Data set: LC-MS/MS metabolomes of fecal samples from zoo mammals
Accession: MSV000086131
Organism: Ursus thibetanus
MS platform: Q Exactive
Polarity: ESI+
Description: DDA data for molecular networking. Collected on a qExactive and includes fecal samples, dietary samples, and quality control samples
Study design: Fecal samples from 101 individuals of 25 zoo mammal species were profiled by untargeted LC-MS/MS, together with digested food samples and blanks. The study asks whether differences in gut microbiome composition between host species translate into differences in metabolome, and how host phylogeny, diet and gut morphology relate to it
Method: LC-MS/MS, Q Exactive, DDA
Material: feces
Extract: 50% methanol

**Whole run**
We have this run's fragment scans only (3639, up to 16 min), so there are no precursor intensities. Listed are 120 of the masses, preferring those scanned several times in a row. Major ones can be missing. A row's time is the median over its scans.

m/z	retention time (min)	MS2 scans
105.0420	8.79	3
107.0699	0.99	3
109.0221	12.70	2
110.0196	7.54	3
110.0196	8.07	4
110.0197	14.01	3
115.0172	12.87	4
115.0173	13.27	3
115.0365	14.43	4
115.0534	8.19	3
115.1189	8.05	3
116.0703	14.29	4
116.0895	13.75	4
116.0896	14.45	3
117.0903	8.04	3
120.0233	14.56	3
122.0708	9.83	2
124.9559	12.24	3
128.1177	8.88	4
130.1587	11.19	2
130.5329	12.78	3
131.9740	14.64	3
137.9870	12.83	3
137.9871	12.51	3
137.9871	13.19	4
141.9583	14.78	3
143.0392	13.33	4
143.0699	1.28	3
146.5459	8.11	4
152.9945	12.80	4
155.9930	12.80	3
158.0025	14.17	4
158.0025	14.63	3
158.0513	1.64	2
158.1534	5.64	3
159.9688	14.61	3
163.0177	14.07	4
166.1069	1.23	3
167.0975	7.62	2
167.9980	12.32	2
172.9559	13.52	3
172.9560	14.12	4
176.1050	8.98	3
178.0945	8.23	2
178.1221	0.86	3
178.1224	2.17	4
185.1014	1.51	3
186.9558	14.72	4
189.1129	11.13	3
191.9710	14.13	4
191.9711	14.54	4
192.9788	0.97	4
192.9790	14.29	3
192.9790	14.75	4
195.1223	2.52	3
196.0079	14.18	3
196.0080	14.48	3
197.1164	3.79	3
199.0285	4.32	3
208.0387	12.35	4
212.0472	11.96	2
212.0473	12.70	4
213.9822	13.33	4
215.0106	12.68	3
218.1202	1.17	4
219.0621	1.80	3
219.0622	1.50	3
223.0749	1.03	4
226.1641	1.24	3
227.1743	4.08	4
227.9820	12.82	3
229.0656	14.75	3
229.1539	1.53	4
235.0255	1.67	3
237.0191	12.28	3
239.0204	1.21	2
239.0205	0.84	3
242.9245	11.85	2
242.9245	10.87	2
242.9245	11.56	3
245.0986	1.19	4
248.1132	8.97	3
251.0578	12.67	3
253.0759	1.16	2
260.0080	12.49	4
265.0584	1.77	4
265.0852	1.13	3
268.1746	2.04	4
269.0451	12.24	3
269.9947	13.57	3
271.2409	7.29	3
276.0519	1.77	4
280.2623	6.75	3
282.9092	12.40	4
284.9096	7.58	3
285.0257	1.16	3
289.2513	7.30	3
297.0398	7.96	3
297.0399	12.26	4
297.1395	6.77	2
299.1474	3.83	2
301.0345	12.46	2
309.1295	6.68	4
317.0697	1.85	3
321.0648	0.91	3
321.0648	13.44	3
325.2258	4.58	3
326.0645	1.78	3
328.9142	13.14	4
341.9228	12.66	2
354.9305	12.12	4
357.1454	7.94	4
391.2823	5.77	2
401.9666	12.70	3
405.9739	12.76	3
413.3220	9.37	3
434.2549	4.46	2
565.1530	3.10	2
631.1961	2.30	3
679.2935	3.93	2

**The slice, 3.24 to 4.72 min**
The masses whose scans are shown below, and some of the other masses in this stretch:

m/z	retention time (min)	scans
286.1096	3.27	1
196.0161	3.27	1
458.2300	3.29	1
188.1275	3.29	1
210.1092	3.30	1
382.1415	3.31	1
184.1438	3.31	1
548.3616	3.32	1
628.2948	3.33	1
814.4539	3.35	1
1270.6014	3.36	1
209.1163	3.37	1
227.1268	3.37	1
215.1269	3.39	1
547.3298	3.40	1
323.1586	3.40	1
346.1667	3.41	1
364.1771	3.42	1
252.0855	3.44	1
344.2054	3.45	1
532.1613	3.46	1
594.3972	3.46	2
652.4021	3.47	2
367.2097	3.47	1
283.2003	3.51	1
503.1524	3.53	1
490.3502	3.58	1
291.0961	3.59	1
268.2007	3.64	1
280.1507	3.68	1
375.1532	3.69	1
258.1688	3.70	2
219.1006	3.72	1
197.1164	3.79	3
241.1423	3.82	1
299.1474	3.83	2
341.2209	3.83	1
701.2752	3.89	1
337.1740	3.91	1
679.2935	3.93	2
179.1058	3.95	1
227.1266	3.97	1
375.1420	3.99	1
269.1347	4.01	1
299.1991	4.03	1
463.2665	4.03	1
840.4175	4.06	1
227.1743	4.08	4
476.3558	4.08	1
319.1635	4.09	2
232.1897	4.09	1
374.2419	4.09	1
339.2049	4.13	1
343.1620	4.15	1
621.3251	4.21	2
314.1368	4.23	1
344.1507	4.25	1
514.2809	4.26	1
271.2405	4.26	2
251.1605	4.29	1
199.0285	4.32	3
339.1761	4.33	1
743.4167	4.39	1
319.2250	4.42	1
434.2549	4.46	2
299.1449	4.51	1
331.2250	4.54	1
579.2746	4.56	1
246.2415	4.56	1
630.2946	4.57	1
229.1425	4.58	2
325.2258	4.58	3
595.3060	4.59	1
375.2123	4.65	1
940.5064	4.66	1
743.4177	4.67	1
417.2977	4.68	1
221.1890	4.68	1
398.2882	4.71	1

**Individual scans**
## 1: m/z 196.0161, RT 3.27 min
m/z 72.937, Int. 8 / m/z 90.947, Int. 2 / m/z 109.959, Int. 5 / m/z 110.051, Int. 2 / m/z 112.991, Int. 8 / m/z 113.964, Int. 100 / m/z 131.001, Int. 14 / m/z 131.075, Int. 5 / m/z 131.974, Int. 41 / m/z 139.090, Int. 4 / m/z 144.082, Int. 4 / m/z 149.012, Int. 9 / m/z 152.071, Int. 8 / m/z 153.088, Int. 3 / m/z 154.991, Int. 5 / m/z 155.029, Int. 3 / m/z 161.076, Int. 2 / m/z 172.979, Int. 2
Likely iron adduct ion: FeC6H10N3O+.

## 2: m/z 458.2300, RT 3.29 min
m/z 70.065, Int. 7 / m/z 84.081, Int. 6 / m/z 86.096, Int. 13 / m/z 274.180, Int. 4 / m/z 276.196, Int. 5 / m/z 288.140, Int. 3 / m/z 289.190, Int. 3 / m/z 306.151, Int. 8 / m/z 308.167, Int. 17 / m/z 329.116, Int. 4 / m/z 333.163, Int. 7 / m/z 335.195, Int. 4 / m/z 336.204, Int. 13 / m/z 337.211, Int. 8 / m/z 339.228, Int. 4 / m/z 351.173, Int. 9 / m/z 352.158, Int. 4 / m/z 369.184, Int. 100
Small ions: 86.096 C5H12N+, 84.081 C5H10N+, 70.065 C4H8N+. No formula scored well. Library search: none.

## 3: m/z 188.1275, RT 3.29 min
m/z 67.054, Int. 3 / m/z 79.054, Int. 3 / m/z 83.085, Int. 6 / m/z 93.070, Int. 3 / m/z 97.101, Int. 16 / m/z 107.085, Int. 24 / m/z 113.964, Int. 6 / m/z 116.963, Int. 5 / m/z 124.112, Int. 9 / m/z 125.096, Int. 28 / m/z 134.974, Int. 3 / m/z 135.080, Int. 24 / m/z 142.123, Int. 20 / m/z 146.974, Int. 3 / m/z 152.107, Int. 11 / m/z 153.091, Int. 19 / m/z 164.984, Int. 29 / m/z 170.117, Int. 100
Tentatively 9-amino-9-oxononanoic acid, NC(=O)CCCCCCCC(=O)O (C9H17NO3, [M+H]+). Likely class: Fatty Acyls.
Fragment ions: m/z 83.085 C6H11+; m/z 97.101 C7H13+ (C2H5NO3 lost); m/z 107.085 C8H11+; m/z 124.112 C8H14N+ (CH2O2 + H2O lost); m/z 125.096 C8H13O+ (CH5NO2 lost); m/z 135.080 C9H11O+ (2 H2O + NH3 lost); m/z 142.123 C8H16NO+ (CH2O2 lost); m/z 152.107 C9H14NO+ (2 H2O lost); m/z 153.091 C9H13O2+ (H2O + NH3 lost); m/z 170.117 C9H16NO2+ (H2O lost)
Candidates for C9H17NO3 [M+H]+, with the chance of each: 9-amino-9-oxononanoic acid, NC(=O)CCCCCCCC(=O)O: 51%; 8-amino-7-oxononanoic acid, CC(N)C(=O)CCCCCC(=O)O: 7%; 8-amino-2-methyl-8-oxooctanoic acid, CC(CCCCCC(N)=O)C(=O)O: 5%; something else: 37%

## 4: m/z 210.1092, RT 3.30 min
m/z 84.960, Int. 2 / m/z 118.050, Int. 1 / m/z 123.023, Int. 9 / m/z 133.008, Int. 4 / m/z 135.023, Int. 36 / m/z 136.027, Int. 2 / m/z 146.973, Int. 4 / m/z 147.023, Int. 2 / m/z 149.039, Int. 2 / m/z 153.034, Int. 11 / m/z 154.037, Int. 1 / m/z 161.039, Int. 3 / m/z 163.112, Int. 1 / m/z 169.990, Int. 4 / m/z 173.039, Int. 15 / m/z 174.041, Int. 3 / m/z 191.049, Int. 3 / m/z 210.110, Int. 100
Appears at about the same time as scan 3, and together they fit one molecule, C9H17NO3, as [M+H]+ there and [M+Na]+ here. The ion is then C9H17NNaO3+.

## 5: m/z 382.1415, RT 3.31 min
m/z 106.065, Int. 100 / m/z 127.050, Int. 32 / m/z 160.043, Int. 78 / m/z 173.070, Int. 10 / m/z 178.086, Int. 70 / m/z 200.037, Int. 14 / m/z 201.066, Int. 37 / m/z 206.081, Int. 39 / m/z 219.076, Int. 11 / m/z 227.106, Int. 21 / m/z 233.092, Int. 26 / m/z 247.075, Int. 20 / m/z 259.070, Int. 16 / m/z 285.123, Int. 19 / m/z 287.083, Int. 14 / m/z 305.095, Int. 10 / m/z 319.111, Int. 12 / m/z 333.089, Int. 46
C17H24N3O5S+; most likely C17H23N3O5S as [M+H]+. No structure assigned. Likely class: Carboxylic acids and derivatives.
Fragment ions: m/z 106.065 C7H8N+; m/z 127.050 C5H7N2O2+; m/z 160.043 C6H10NO2S+; m/z 173.070 C10H9N2O+; m/z 178.086 C10H12NO2+; m/z 200.037 C8H10NO3S+; m/z 201.066 C11H9N2O2+; m/z 206.081 C11H12NO3+; m/z 219.076 C11H11N2O3+; m/z 233.092 C12H13N2O3+; m/z 247.075 C9H15N2O4S+; m/z 285.123 C16H17N2O3+; m/z 305.095 C15H17N2O3S+ (C2H7NO2 lost); m/z 319.111 C16H19N2O3S+ (CH5NO2 lost); m/z 333.089 C16H17N2O4S+
Candidates for C17H23N3O5S [M+H]+, with the chance of each: COC(=O)C(NC(=O)C(N)c1ccccc1)C1NC(C(=O)O)C(C)(C)S1 (in silico): 14%; something else: 86%

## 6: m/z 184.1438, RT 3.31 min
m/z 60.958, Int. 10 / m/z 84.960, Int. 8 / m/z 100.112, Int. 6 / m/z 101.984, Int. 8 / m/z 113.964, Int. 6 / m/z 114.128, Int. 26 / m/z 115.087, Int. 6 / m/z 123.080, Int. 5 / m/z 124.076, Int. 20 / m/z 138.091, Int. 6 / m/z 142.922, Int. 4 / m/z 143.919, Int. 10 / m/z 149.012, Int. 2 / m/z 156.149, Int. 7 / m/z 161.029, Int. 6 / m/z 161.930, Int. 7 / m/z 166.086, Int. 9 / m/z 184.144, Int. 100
C9H18N3O+; most likely C9H17N3O as [M+H]+. No structure assigned. Likely class: Carboxylic acids and derivatives. A better scan would help confirm this.
Fragment ions: m/z 100.112 C6H14N+ (C3H4N2O lost); m/z 114.128 C7H16N+ (C2H2N2O lost); m/z 115.087 C5H11N2O+ (C4H7N lost); m/z 123.080 C8H11O+ (CH7N3 lost); m/z 124.076 C7H10NO+ (C2H8N2 lost); m/z 138.091 C8H12NO+ (CH6N2 lost); m/z 156.149 C8H18N3+ (CO lost); m/z 184.144 C9H18N3O+ precursor
Candidates for C9H17N3O [M+H]+, with the chance of each: CCCCCC1C(=O)N=C(N)N1C (in silico): 13%; something else: 87%

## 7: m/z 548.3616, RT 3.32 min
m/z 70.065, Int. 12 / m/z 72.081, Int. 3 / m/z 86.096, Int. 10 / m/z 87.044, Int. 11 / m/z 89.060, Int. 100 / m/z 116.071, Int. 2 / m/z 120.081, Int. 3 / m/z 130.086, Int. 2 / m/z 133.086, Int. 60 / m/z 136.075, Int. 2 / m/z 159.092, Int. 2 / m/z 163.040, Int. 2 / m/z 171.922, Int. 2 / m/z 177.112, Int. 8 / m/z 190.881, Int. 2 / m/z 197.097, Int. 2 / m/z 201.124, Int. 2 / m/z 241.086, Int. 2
Best ion formula, uncertain: C24H54NO12+.
Fragment ions: m/z 70.065 C4H8N+; m/z 86.096 C5H12N+; m/z 87.044 C4H7O2+; m/z 89.060 C4H9O2+; m/z 133.086 C6H13O3+; m/z 177.112 C8H17O4+

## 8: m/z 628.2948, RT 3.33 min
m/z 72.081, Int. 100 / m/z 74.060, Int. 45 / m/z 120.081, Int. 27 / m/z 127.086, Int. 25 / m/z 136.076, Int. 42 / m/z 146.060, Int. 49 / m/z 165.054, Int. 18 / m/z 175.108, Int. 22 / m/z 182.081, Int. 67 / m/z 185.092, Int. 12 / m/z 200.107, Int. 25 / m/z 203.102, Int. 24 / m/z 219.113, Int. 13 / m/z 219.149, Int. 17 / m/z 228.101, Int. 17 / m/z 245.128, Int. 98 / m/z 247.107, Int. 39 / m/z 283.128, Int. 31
Small ions: 136.076 C8H10NO+, 127.086 C6H11N2O+, 120.081 C8H10N+, 74.060 C3H8NO+, 72.081 C4H10N+. Formula candidates: C31H42N5O9+ 0.15. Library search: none.

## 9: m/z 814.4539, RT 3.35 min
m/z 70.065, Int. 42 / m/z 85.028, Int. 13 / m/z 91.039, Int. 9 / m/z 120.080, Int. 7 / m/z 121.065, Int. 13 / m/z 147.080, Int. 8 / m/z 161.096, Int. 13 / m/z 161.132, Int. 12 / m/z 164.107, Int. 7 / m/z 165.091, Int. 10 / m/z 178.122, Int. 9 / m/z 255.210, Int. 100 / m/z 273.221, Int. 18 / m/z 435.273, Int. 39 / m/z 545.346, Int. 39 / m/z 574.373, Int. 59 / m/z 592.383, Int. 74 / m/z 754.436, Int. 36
C41H68NO15+; most likely C41H67NO15 as [M+H]+. No structure assigned. Likely class: Steroids and steroid derivatives.
Fragment ions: m/z 70.065 C4H8N+; m/z 85.028 C4H5O2+; m/z 91.039 C3H7O3+; m/z 120.080 C8H10N+; m/z 121.065 C8H9O+; m/z 147.080 C10H11O+; m/z 161.096 C11H13O+; m/z 161.132 C12H17+; m/z 164.107 C10H14NO+; m/z 165.091 C10H13O2+; m/z 178.122 C11H16NO+; m/z 255.210 C19H27+; m/z 273.221 C19H29O+; m/z 435.273 C25H39O6+; m/z 545.346 C32H49O7+; m/z 574.373 C33H52NO7+; m/z 592.383 C33H54NO8+; m/z 754.436 C39H64NO13+ (C2H4O2 lost)

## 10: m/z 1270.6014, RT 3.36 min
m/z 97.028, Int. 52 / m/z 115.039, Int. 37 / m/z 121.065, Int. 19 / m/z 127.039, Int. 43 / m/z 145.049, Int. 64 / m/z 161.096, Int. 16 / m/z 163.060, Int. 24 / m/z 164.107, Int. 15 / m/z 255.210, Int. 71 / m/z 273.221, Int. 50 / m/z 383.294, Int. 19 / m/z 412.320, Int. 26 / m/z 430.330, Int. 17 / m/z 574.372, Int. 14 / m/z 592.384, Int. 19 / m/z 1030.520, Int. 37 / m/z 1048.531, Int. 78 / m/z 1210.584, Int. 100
[M+H]+ of C58H95NO29; a weak lead is Esculeoside A, CC(=O)OC1CC(COC2OC(CO)C(O)C(O)C2O)CNC12OC1CC3C4CCC5CC(OC6OC(CO)C(OC7OC(CO)C(O)C(OC8OCC(O)C(O)C8O)C7OC7OC(CO)C(O)C(O)C7O)C(O)C6O)CCC5(C)C4CCC3(C)C1C2C or something close to it. Likely class: Steroids and steroid derivatives.
Fragment ions: m/z 97.028 C5H5O2+; m/z 115.039 C5H7O3+; m/z 121.065 C8H9O+; m/z 127.039 C6H7O3+; m/z 145.049 C6H9O4+; m/z 161.096 C11H13O+; m/z 163.060 C6H11O5+; m/z 164.107 C10H14NO+; m/z 255.210 C19H27+; m/z 273.221 C19H29O+; m/z 383.294 C26H39O2+; m/z 412.320 C27H42NO2+; m/z 430.330 C27H44NO3+; m/z 1030.520 C50H80NO21+; m/z 1048.531 C50H82NO22+; m/z 1210.584 C56H92NO27+ (C2H4O2 lost)
Candidates for C58H95NO29 [M+H]+, with the chance of each: Esculeoside A, CC(=O)OC1CC(COC2OC(CO)C(O)C(O)C2O)CNC12OC1CC3C4CCC5CC(OC6OC(CO)C(OC7OC(CO)C(O)C(OC8OCC(O)C(O)C8O)C7OC7OC(CO)C(O)C(O)C7O)C(O)C6O)CCC5(C)C4CCC3(C)C1C2C: 35%; CC(=O)OC1C(OC2OC(CO)C(O)C(O)C2O)C(C)CNC12OC1CC3C4CCC5CC(OC6OC(CO)C(OC7OC(CO)C(O)C(OC8OCC(O)C(O)C8O)C7OC7OC(CO)C(O)C(O)C7O)C(O)C6O)CCC5(C)C4CCC3(C)C1C2C: 6%; CC(=O)OC1CC(COC2OC(CO)C(O)C(O)C2O)CNC12OC1CC3C4CCC5CC(OC6OC(CO)C(OC7OC(CO)C(O)C(O)C7OC7OC(CO)C(O)C(OC8OCC(O)C(O)C8O)C7O)C(O)C6O)CCC5(C)C4CCC3(C)C1C2C: 3%; CC(=O)OC1CC(COC2OC(CO)C(O)C(O)C2O)CNC12OC1CC3C4CCC5CC(OC6OC(CO)C(OC7OC(CO)C(OC8OCC(O)C(O)C8O)C(O)C7OC7OC(CO)C(O)C(O)C7O)C(O)C6O)CCC5(C)C4CCC3(C)C1C2C: 3%; something else: 53%

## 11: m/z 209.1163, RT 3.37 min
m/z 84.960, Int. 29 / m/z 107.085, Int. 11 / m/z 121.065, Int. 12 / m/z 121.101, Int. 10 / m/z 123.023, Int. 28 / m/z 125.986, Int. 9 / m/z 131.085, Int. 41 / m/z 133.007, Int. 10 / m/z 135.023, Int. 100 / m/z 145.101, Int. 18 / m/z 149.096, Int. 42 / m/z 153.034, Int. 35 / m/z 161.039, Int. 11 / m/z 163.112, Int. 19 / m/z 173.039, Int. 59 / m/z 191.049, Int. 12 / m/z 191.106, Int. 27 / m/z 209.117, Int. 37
Best ion formula, uncertain: C12H17O3+.

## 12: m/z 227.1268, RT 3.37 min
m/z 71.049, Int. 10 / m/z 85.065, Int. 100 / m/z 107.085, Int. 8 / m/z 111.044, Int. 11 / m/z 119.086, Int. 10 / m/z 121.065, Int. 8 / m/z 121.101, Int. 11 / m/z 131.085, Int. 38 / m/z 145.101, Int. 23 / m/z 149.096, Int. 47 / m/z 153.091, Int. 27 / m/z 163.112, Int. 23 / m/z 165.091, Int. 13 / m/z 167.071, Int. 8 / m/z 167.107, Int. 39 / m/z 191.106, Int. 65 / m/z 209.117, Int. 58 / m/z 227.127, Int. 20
C12H18O4, [M+H]+: 12-hydroxyjasmonic acid or an isomer (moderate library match). O=C(O)CC1CCC(=O)C1CC=CCCO. Class: Lipids and lipid-like molecules > Fatty Acyls.
Fragment ions: m/z 71.049 C4H7O+; m/z 85.065 C5H9O+; m/z 111.044 C6H7O2+; m/z 119.086 C9H11+; m/z 131.085 C10H11+; m/z 145.101 C11H13+; m/z 149.096 C10H13O+ (C2H6O3 lost); m/z 163.112 C11H15O+ (CH2O2 + H2O lost); m/z 165.091 C10H13O2+ (C2H6O2 lost); m/z 167.107 C10H15O2+ (C2H4O2 lost); m/z 191.106 C12H15O2+ (2 H2O lost); m/z 209.117 C12H17O3+ (H2O lost); m/z 227.127 C12H19O4+ precursor

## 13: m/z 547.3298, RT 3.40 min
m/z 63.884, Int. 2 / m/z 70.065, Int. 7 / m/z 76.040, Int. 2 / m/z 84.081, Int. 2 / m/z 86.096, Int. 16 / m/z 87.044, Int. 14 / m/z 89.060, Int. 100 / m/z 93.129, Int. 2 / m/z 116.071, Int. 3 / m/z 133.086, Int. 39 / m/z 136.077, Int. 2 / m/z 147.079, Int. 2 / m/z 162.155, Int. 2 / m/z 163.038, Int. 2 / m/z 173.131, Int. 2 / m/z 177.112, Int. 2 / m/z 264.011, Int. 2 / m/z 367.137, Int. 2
Small ions: 133.086 C6H13O3+, 89.060 C4H9O2+, 87.044 C4H7O2+, 86.096 C5H12N+, 70.065 C4H8N+. No formula scored well. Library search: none.

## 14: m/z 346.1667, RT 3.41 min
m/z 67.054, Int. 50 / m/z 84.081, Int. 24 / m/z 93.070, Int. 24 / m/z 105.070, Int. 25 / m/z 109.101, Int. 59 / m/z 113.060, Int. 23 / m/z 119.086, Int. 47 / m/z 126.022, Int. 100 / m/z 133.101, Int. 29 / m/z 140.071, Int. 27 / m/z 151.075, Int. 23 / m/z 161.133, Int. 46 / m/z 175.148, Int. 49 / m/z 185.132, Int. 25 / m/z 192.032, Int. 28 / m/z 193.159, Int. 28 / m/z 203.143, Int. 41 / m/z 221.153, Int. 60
A weak lead: FA 14:3;O amide of taurine, C16H27NO5S, [M+H]+.
Fragment ions: m/z 67.054 C5H7+; m/z 84.081 C5H10N+; m/z 93.070 C7H9+; m/z 105.070 C8H9+; m/z 109.101 C8H13+; m/z 113.060 C6H9O2+; m/z 119.086 C9H11+; m/z 126.022 C2H8NO3S+; m/z 133.101 C10H13+; m/z 140.071 C7H10NO2+; m/z 151.075 C9H11O2+; m/z 161.133 C12H17+; m/z 175.148 C13H19+; m/z 185.132 C14H17+; m/z 192.032 C6H10NO4S+; m/z 193.159 C13H21O+; m/z 203.143 C14H19O+; m/z 221.153 C14H21O2+

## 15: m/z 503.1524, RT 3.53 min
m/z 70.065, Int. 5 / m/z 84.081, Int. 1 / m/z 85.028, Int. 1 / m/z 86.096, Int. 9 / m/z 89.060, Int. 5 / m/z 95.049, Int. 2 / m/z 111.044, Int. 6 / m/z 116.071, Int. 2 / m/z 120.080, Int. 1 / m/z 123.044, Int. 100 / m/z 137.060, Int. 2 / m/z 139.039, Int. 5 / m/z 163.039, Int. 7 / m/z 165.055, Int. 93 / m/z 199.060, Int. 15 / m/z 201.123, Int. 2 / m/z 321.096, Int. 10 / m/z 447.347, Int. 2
Best ion formula, uncertain: C25H27O11+.
Fragment ions: m/z 89.060 C4H9O2+; m/z 111.044 C6H7O2+; m/z 123.044 C7H7O2+; m/z 139.039 C7H7O3+; m/z 163.039 C9H7O3+; m/z 165.055 C9H9O3+; m/z 199.060 C9H11O5+; m/z 321.096 C16H17O7+

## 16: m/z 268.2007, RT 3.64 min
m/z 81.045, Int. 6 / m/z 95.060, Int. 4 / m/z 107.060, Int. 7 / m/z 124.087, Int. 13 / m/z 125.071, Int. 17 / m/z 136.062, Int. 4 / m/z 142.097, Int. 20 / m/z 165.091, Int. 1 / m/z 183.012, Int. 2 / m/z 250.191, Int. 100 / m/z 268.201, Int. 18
Tentatively CCCCCCCC(=O)NC(CO)Cc1cnc[nH]1 (C14H25N3O2, [M+H]+).
Fragment ions: m/z 81.045 C4H5N2+; m/z 107.060 C6H7N2+; m/z 124.087 C6H10N3+; m/z 125.071 C6H9N2O+; m/z 142.097 C6H12N3O+; m/z 250.191 C14H24N3O+ (H2O lost); m/z 268.201 C14H26N3O2+ precursor
Candidates for C14H25N3O2 [M+H]+, with the chance of each: CCCCCCCC(=O)NC(CO)Cc1cnc[nH]1: 62%; something else: 38%

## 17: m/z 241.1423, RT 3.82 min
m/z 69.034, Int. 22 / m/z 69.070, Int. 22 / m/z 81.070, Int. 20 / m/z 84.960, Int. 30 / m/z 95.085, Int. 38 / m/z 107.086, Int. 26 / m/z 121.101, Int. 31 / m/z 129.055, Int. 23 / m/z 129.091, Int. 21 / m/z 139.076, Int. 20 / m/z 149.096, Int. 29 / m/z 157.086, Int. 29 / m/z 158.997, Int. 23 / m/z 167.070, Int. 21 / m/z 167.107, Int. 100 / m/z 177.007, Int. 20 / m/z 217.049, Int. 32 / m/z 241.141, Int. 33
C13H21O4+; most likely C13H20O4 as [M+H]+. No structure assigned.
Fragment ions: m/z 69.034 C4H5O+; m/z 69.070 C5H9+; m/z 81.070 C6H9+; m/z 95.085 C7H11+; m/z 107.086 C8H11+; m/z 121.101 C9H13+; m/z 129.055 C6H9O3+; m/z 129.091 C7H13O2+; m/z 139.076 C8H11O2+; m/z 149.096 C10H13O+ (C3H8O3 lost); m/z 157.086 C8H13O3+ (C5H8O lost); m/z 167.070 C9H11O3+ (C4H10O lost); m/z 167.107 C10H15O2+ (C3H6O2 lost); m/z 241.141 C13H21O4+ precursor

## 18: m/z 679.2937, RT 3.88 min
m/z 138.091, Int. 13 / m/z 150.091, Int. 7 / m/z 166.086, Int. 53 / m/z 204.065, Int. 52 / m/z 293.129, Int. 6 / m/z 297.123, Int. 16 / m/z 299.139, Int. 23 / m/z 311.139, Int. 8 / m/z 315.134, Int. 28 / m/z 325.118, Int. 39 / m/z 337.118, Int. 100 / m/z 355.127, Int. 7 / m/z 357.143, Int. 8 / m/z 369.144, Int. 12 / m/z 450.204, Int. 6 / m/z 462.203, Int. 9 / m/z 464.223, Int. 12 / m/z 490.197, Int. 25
Tentatively Hv-NCC-1, COC(=O)C1C(=O)c2c([nH]c(Cc3[nH]c(C=O)c(C)c3CCO)c2C)C1c1[nH]c(CC2NC(=O)C(C(O)CO)=C2C)c(C)c1CCC(=O)O (C35H42N4O10, [M+H]+). Likely class: Tetrapyrroles and derivatives.
Fragment ions: m/z 138.091 C8H12NO+; m/z 150.091 C9H12NO+; m/z 166.086 C9H12NO2+; m/z 204.065 C11H10NO3+; m/z 293.129 C18H17N2O2+; m/z 297.123 C17H17N2O3+; m/z 299.139 C17H19N2O3+; m/z 311.139 C18H19N2O3+; m/z 315.134 C17H19N2O4+; m/z 325.118 C18H17N2O4+; m/z 337.118 C19H17N2O4+; m/z 357.143 C19H21N2O5+; m/z 369.144 C20H21N2O5+; m/z 462.203 C26H28N3O5+; m/z 490.197 C27H28N3O6+
Candidates for C35H42N4O10 [M+H]+, with the chance of each: Hv-NCC-1, COC(=O)C1C(=O)c2c([nH]c(Cc3[nH]c(C=O)c(C)c3CCO)c2C)C1c1[nH]c(CC2NC(=O)C(C(O)CO)=C2C)c(C)c1CCC(=O)O: 56%; something else: 44%

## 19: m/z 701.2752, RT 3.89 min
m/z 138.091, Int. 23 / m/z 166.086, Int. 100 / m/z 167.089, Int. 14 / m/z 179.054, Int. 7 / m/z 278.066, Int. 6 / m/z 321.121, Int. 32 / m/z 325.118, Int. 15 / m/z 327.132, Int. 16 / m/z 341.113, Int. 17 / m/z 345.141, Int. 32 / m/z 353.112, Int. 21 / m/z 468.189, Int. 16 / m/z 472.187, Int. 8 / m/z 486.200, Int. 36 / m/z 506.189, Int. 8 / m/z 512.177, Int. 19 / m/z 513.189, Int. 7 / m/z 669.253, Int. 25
Elutes with scan 18, and together they fit one molecule, C35H42N4O10, as [M+H]+ there and [M+Na]+ here. That would make the ion C35H42N4NaO10+.
Fragment ions: m/z 138.091 C8H12NO+; m/z 166.086 C9H12NO2+; m/z 278.066 C13H12NO6+; m/z 321.121 C17H18N2NaO3+; m/z 325.118 C18H17N2O4+; m/z 327.132 C16H20N2NaO4+; m/z 341.113 C18H17N2O5+; m/z 353.112 C19H17N2O5+; m/z 468.189 C26H27N3NaO4+; m/z 486.200 C26H29N3NaO5+; m/z 506.189 C25H29N3NaO7+; m/z 512.177 C27H27N3NaO6+; m/z 669.253 C34H38N4NaO9+ (CH4O lost)
Candidates for C35H42N4O10 [M+Na]+, with the chance of each: Hv-NCC-1, COC(=O)C1C(=O)c2c([nH]c(Cc3[nH]c(C=O)c(C)c3CCO)c2C)C1c1[nH]c(CC2NC(=O)C(C(O)CO)=C2C)c(C)c1CCC(=O)O: 33%; something else: 67%

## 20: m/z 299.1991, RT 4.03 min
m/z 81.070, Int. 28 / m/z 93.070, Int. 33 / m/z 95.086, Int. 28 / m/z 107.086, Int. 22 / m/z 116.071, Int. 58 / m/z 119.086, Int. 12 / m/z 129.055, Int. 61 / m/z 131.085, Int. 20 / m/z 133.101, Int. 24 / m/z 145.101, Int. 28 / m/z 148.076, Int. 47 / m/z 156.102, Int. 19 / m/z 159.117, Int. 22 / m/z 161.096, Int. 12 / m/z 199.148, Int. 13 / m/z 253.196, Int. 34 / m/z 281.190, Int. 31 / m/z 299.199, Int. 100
Precursor loses H2O to 281.190. Small ions: 159.117 C12H15+, 145.101 C11H13+, 133.101 C10H13+, 131.085 C10H11+, 119.086 C9H11+, 107.086 C8H11+, 95.086 C7H11+, 93.070 C7H9+, 81.070 C6H9+. No formula scored well. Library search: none.

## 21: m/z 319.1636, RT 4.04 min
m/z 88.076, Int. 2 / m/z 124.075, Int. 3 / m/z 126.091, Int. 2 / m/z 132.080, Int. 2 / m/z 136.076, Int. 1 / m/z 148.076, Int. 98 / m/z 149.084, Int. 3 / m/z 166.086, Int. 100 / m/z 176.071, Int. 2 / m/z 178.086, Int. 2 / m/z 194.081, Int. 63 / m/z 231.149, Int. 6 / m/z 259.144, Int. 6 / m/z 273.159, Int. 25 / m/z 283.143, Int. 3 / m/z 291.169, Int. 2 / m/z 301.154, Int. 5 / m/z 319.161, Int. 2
C17H23N2O4+; most likely C17H22N2O4 as [M+H]+. No structure assigned.
Fragment ions: m/z 148.076 C9H10NO+; m/z 166.086 C9H12NO2+; m/z 194.081 C10H12NO3+; m/z 231.149 C14H19N2O+ (C3H4O3 lost); m/z 259.144 C15H19N2O2+ (C2H4O2 lost); m/z 273.159 C16H21N2O2+ (CH2O2 lost); m/z 301.154 C17H21N2O3+ (H2O lost)

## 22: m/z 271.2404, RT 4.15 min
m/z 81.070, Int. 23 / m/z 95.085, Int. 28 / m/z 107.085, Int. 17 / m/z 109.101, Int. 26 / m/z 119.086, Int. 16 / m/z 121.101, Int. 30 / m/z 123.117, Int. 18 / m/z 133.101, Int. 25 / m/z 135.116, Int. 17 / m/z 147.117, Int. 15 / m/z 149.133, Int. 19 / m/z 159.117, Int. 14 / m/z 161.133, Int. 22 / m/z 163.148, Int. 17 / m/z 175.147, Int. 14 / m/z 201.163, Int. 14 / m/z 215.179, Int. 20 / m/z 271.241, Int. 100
The ion is C20H31+.
Fragment ions: m/z 81.070 C6H9+; m/z 95.085 C7H11+; m/z 107.085 C8H11+; m/z 109.101 C8H13+; m/z 119.086 C9H11+; m/z 121.101 C9H13+; m/z 123.117 C9H15+; m/z 133.101 C10H13+; m/z 135.116 C10H15+; m/z 147.117 C11H15+; m/z 149.133 C11H17+; m/z 159.117 C12H15+; m/z 161.133 C12H17+; m/z 163.148 C12H19+; m/z 175.147 C13H19+ (C7H12 lost); m/z 201.163 C15H21+ (C5H10 lost); m/z 215.179 C16H23+ (C4H8 lost); m/z 271.241 C20H31+ precursor

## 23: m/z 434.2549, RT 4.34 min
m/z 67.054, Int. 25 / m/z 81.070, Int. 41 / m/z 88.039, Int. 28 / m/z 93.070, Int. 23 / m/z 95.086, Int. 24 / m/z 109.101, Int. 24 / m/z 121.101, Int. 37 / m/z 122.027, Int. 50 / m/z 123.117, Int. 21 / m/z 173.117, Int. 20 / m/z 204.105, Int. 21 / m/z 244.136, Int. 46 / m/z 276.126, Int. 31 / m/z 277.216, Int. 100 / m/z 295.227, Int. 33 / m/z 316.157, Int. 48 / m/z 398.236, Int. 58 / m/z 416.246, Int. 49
C21H40NO6S+; most likely C21H39NO6S as [M+H]+. No structure assigned.
Fragment ions: m/z 67.054 C5H7+; m/z 81.070 C6H9+; m/z 88.039 C3H6NO2+; m/z 93.070 C7H9+; m/z 95.086 C7H11+; m/z 109.101 C8H13+; m/z 121.101 C9H13+; m/z 122.027 C3H8NO2S+; m/z 123.117 C9H15+; m/z 173.117 C9H17O3+; m/z 204.105 C9H18NO2S+; m/z 244.136 C12H22NO2S+; m/z 276.126 C12H22NO4S+; m/z 277.216 C18H29O2+; m/z 295.227 C18H31O3+; m/z 316.157 C15H26NO4S+; m/z 398.236 C21H36NO4S+ (2 H2O lost); m/z 416.246 C21H38NO5S+ (H2O lost)

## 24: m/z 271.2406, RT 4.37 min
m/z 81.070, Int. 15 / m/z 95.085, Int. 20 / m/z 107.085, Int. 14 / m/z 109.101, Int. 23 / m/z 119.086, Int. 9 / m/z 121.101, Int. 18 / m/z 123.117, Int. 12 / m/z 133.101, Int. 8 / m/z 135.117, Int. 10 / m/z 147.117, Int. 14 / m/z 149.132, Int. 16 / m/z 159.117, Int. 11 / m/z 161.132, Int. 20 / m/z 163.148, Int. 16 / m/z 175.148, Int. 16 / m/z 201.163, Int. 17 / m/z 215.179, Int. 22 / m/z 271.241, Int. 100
The ion is C20H31+.
Fragment ions: m/z 81.070 C6H9+; m/z 95.085 C7H11+; m/z 107.085 C8H11+; m/z 109.101 C8H13+; m/z 119.086 C9H11+; m/z 121.101 C9H13+; m/z 123.117 C9H15+; m/z 133.101 C10H13+; m/z 135.117 C10H15+; m/z 147.117 C11H15+; m/z 149.132 C11H17+; m/z 159.117 C12H15+; m/z 161.132 C12H17+; m/z 163.148 C12H19+; m/z 175.148 C13H19+ (C7H12 lost); m/z 201.163 C15H21+ (C5H10 lost); m/z 215.179 C16H23+ (C4H8 lost); m/z 271.241 C20H31+ precursor

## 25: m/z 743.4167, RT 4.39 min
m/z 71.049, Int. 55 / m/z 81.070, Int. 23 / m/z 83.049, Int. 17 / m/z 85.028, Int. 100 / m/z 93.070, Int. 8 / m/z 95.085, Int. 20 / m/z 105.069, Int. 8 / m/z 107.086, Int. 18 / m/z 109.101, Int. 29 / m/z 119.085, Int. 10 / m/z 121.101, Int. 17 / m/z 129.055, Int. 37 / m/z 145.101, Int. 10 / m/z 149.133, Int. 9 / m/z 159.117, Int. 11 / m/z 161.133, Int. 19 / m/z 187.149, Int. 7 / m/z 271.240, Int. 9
The ion is C38H63O14+. Likely class: Prenol lipids.
Fragment ions: m/z 71.049 C4H7O+; m/z 81.070 C6H9+; m/z 83.049 C5H7O+; m/z 85.028 C4H5O2+; m/z 93.070 C7H9+; m/z 95.085 C7H11+; m/z 105.069 C8H9+; m/z 107.086 C8H11+; m/z 109.101 C8H13+; m/z 119.085 C9H11+; m/z 121.101 C9H13+; m/z 129.055 C6H9O3+; m/z 145.101 C11H13+; m/z 149.133 C11H17+; m/z 159.117 C12H15+; m/z 161.133 C12H17+; m/z 187.149 C14H19+

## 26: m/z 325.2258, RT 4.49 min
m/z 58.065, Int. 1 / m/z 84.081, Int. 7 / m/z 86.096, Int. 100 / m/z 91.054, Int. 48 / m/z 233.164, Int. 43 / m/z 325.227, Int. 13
[M]+ of Denatonium (C21H29N2O); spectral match. CC[N+](CC)(CC(=O)Nc1c(C)cccc1C)Cc1ccccc1. (Organic acids and derivatives > Carboxylic acids and derivatives).
Fragment ions: m/z 58.065 C3H8N+; m/z 84.081 C5H10N+; m/z 86.096 C5H12N+; m/z 91.054 C7H7+ benzyl/tropylium; m/z 233.164 C14H21N2O+ (C7H8 lost); m/z 325.227 C21H29N2O+ precursor

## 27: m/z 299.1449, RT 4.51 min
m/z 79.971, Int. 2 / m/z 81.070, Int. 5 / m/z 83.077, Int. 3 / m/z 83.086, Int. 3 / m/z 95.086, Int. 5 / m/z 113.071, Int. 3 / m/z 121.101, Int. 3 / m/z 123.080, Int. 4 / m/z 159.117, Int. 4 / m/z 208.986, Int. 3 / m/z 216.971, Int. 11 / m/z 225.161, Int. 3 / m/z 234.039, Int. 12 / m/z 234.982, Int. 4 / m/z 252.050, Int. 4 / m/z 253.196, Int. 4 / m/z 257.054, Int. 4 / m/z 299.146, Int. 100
Small ions: 159.117 C12H15+, 123.080 C8H11O+, 121.101 C9H13+, 95.086 C7H11+, 83.086 C6H11+, 81.070 C6H9+. No formula scored well. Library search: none.

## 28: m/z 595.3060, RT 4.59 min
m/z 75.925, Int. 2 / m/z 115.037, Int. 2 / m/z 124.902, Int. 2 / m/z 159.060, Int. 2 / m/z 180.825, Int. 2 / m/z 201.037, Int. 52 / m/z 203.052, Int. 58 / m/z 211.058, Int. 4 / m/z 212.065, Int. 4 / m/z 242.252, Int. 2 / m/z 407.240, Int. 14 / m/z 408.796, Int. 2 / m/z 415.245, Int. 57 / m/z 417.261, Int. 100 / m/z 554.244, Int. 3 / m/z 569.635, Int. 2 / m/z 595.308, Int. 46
Precursor loses C6H12O6 to 415.245. Formula candidates: C35H47O6S+ 0.56; C29H48NaO11+ 0.44. If right, neutral C35H46O6S, [M+H]+. If C35H47O6S+: fragment formulas: 417.261 C29H37S+, 415.245 C29H35S+, 407.240 C27H35OS+, 203.052 C12H11OS+, 201.037 C12H9OS+. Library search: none.

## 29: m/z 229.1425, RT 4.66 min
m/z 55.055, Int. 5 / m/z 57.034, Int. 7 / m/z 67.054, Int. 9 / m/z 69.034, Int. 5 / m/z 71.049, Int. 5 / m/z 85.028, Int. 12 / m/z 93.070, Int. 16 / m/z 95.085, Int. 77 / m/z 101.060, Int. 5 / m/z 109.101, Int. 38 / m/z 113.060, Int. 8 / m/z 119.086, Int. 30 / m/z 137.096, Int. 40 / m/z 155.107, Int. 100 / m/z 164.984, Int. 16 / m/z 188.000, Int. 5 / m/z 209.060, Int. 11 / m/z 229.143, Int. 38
C12H21O4+; most likely C12H20O4 as [M+H]+. No structure assigned.
Fragment ions: m/z 55.055 C4H7+; m/z 57.034 C3H5O+; m/z 67.054 C5H7+; m/z 69.034 C4H5O+; m/z 71.049 C4H7O+; m/z 85.028 C4H5O2+; m/z 93.070 C7H9+; m/z 95.085 C7H11+; m/z 101.060 C5H9O2+; m/z 109.101 C8H13+; m/z 113.060 C6H9O2+; m/z 119.086 C9H11+; m/z 137.096 C9H13O+ (C3H8O3 lost); m/z 155.107 C9H15O2+ (C3H6O2 lost); m/z 229.143 C12H21O4+ precursor

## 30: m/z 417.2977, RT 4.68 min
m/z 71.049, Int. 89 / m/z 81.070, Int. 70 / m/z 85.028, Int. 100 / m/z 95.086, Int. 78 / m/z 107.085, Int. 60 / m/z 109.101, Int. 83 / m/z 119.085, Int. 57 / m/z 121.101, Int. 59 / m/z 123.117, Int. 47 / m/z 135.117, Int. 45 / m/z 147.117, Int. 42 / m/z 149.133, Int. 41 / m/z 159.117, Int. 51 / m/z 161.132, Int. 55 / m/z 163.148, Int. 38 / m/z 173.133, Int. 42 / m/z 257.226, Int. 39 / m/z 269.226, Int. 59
The ion is C26H41O4+.
Fragment ions: m/z 71.049 C4H7O+; m/z 81.070 C6H9+; m/z 85.028 C4H5O2+; m/z 95.086 C7H11+; m/z 107.085 C8H11+; m/z 109.101 C8H13+; m/z 119.085 C9H11+; m/z 121.101 C9H13+; m/z 123.117 C9H15+; m/z 135.117 C10H15+; m/z 147.117 C11H15+; m/z 149.133 C11H17+; m/z 159.117 C12H15+; m/z 161.132 C12H17+; m/z 163.148 C12H19+; m/z 173.133 C13H17+; m/z 257.226 C19H29+; m/z 269.226 C20H29+

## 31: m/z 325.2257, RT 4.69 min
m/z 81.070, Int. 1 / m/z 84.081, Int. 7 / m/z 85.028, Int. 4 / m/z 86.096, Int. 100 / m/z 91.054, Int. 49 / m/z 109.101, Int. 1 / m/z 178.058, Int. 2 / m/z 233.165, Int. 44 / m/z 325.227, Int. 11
The ion is C21H29N2O+. Likely class: Carboxylic acids and derivatives.
Fragment ions: m/z 84.081 C5H10N+; m/z 86.096 C5H12N+; m/z 91.054 C7H7+; m/z 233.165 C14H21N2O+ (C7H8 lost); m/z 325.227 C21H29N2O+ precursor

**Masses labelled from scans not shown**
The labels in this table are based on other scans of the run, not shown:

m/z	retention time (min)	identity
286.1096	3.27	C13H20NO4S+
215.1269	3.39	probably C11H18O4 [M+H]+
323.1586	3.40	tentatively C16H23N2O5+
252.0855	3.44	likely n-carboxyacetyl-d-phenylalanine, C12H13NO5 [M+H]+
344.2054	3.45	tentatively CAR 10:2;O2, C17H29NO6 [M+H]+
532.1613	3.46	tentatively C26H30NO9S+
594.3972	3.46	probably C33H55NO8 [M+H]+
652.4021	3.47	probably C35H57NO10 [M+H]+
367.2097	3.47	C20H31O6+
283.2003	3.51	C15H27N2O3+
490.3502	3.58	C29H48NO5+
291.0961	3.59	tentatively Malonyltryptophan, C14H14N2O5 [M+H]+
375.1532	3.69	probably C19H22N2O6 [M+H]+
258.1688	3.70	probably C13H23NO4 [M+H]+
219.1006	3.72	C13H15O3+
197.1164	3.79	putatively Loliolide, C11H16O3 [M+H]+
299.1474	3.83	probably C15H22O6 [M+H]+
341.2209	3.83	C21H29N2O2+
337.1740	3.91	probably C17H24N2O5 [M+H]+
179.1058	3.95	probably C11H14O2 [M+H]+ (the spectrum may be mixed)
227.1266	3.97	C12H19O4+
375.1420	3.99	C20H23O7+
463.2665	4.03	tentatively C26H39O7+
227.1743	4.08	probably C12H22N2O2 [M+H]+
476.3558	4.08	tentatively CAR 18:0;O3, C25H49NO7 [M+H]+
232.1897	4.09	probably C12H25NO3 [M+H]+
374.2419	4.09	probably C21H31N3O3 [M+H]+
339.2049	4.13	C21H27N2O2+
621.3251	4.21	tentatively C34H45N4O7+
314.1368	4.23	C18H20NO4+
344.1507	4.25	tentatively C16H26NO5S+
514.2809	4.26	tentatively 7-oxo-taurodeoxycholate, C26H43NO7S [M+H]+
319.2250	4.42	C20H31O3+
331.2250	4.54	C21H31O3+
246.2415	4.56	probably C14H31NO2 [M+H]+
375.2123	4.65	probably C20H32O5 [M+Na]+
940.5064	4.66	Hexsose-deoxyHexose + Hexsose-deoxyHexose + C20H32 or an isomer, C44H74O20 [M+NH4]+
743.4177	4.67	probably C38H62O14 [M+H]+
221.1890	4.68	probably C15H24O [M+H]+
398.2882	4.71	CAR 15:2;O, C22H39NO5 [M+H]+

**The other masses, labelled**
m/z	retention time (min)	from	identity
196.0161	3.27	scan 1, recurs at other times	probably an iron adduct ion (perhaps background, or a peak's tail)
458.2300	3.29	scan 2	unknown
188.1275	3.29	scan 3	tentatively 9-amino-9-oxononanoic acid, C9H17NO3 [M+H]+
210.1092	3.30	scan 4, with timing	probably [M+Na]+ of the molecule that gives 188.1275 (tentatively 9-amino-9-oxononanoic acid)
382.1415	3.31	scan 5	probably C17H23N3O5S [M+H]+
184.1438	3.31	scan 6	probably C9H17N3O [M+H]+
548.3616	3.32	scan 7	tentatively C24H54NO12+, in a PEG-type series, so probably a contaminant
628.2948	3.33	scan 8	unknown
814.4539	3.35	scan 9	probably C41H67NO15 [M+H]+
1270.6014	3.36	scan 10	tentatively Esculeoside A or an isomer, C58H95NO29 [M+H]+
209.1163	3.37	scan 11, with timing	probably [M+H-H2O]+ of the molecule that gives 227.1268 (tentatively 12-hydroxyjasmonic acid or an isomer)
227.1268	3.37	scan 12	tentatively 12-hydroxyjasmonic acid or an isomer, C12H18O4 [M+H]+
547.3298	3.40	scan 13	unknown
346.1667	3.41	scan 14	tentatively FA 14:3;O amide of taurine, C16H27NO5S [M+H]+
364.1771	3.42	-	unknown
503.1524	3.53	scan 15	tentatively C25H27O11+
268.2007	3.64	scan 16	tentatively CCCCCCCC(=O)NC(CO)Cc1cnc[nH]1, C14H25N3O2 [M+H]+
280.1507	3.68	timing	probably [M+Na]+ of the molecule that gives 258.1688 (C13H23NO4)
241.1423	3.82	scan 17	probably C13H20O4 [M+H]+
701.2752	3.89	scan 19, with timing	probably [M+Na]+ of the molecule that gives 679.2935 (tentatively Hv-NCC-1)
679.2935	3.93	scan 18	tentatively Hv-NCC-1, C35H42N4O10 [M+H]+
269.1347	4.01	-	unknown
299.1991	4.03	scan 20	unknown
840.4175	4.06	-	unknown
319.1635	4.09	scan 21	probably C17H22N2O4 [M+H]+
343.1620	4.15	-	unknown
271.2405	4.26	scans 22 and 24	C20H31+
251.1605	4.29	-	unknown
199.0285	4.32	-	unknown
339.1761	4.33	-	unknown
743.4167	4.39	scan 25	C38H63O14+
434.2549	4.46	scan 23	probably C21H39NO6S [M+H]+
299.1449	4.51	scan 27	unknown
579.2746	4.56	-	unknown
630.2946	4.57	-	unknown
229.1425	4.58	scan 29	probably C12H20O4 [M+H]+
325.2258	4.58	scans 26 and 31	putatively Denatonium, C21H29N2O [M]+, usually a lab contaminant
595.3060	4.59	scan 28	unknown
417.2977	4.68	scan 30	C26H41O4+

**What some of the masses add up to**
- At 3.29 min, 2 masses probably come from one molecule, tentatively 9-amino-9-oxononanoic acid (C9H17NO3): 188.1275 [M+H]+ and 210.1092 [M+Na]+.
- At 3.37 min, 2 masses probably come from one molecule, tentatively 12-hydroxyjasmonic acid or an isomer (C12H18O4): 227.1268 [M+H]+ and 209.1163 [M+H-H2O]+.
- At 3.70 min, 2 masses probably come from one molecule, C13H23NO4: 258.1688 [M+H]+ and 280.1507 [M+Na]+.
- At 3.93 min, 2 masses probably come from one molecule, tentatively Hv-NCC-1 (C35H42N4O10): 679.2935 [M+H]+ and 701.2752 [M+Na]+.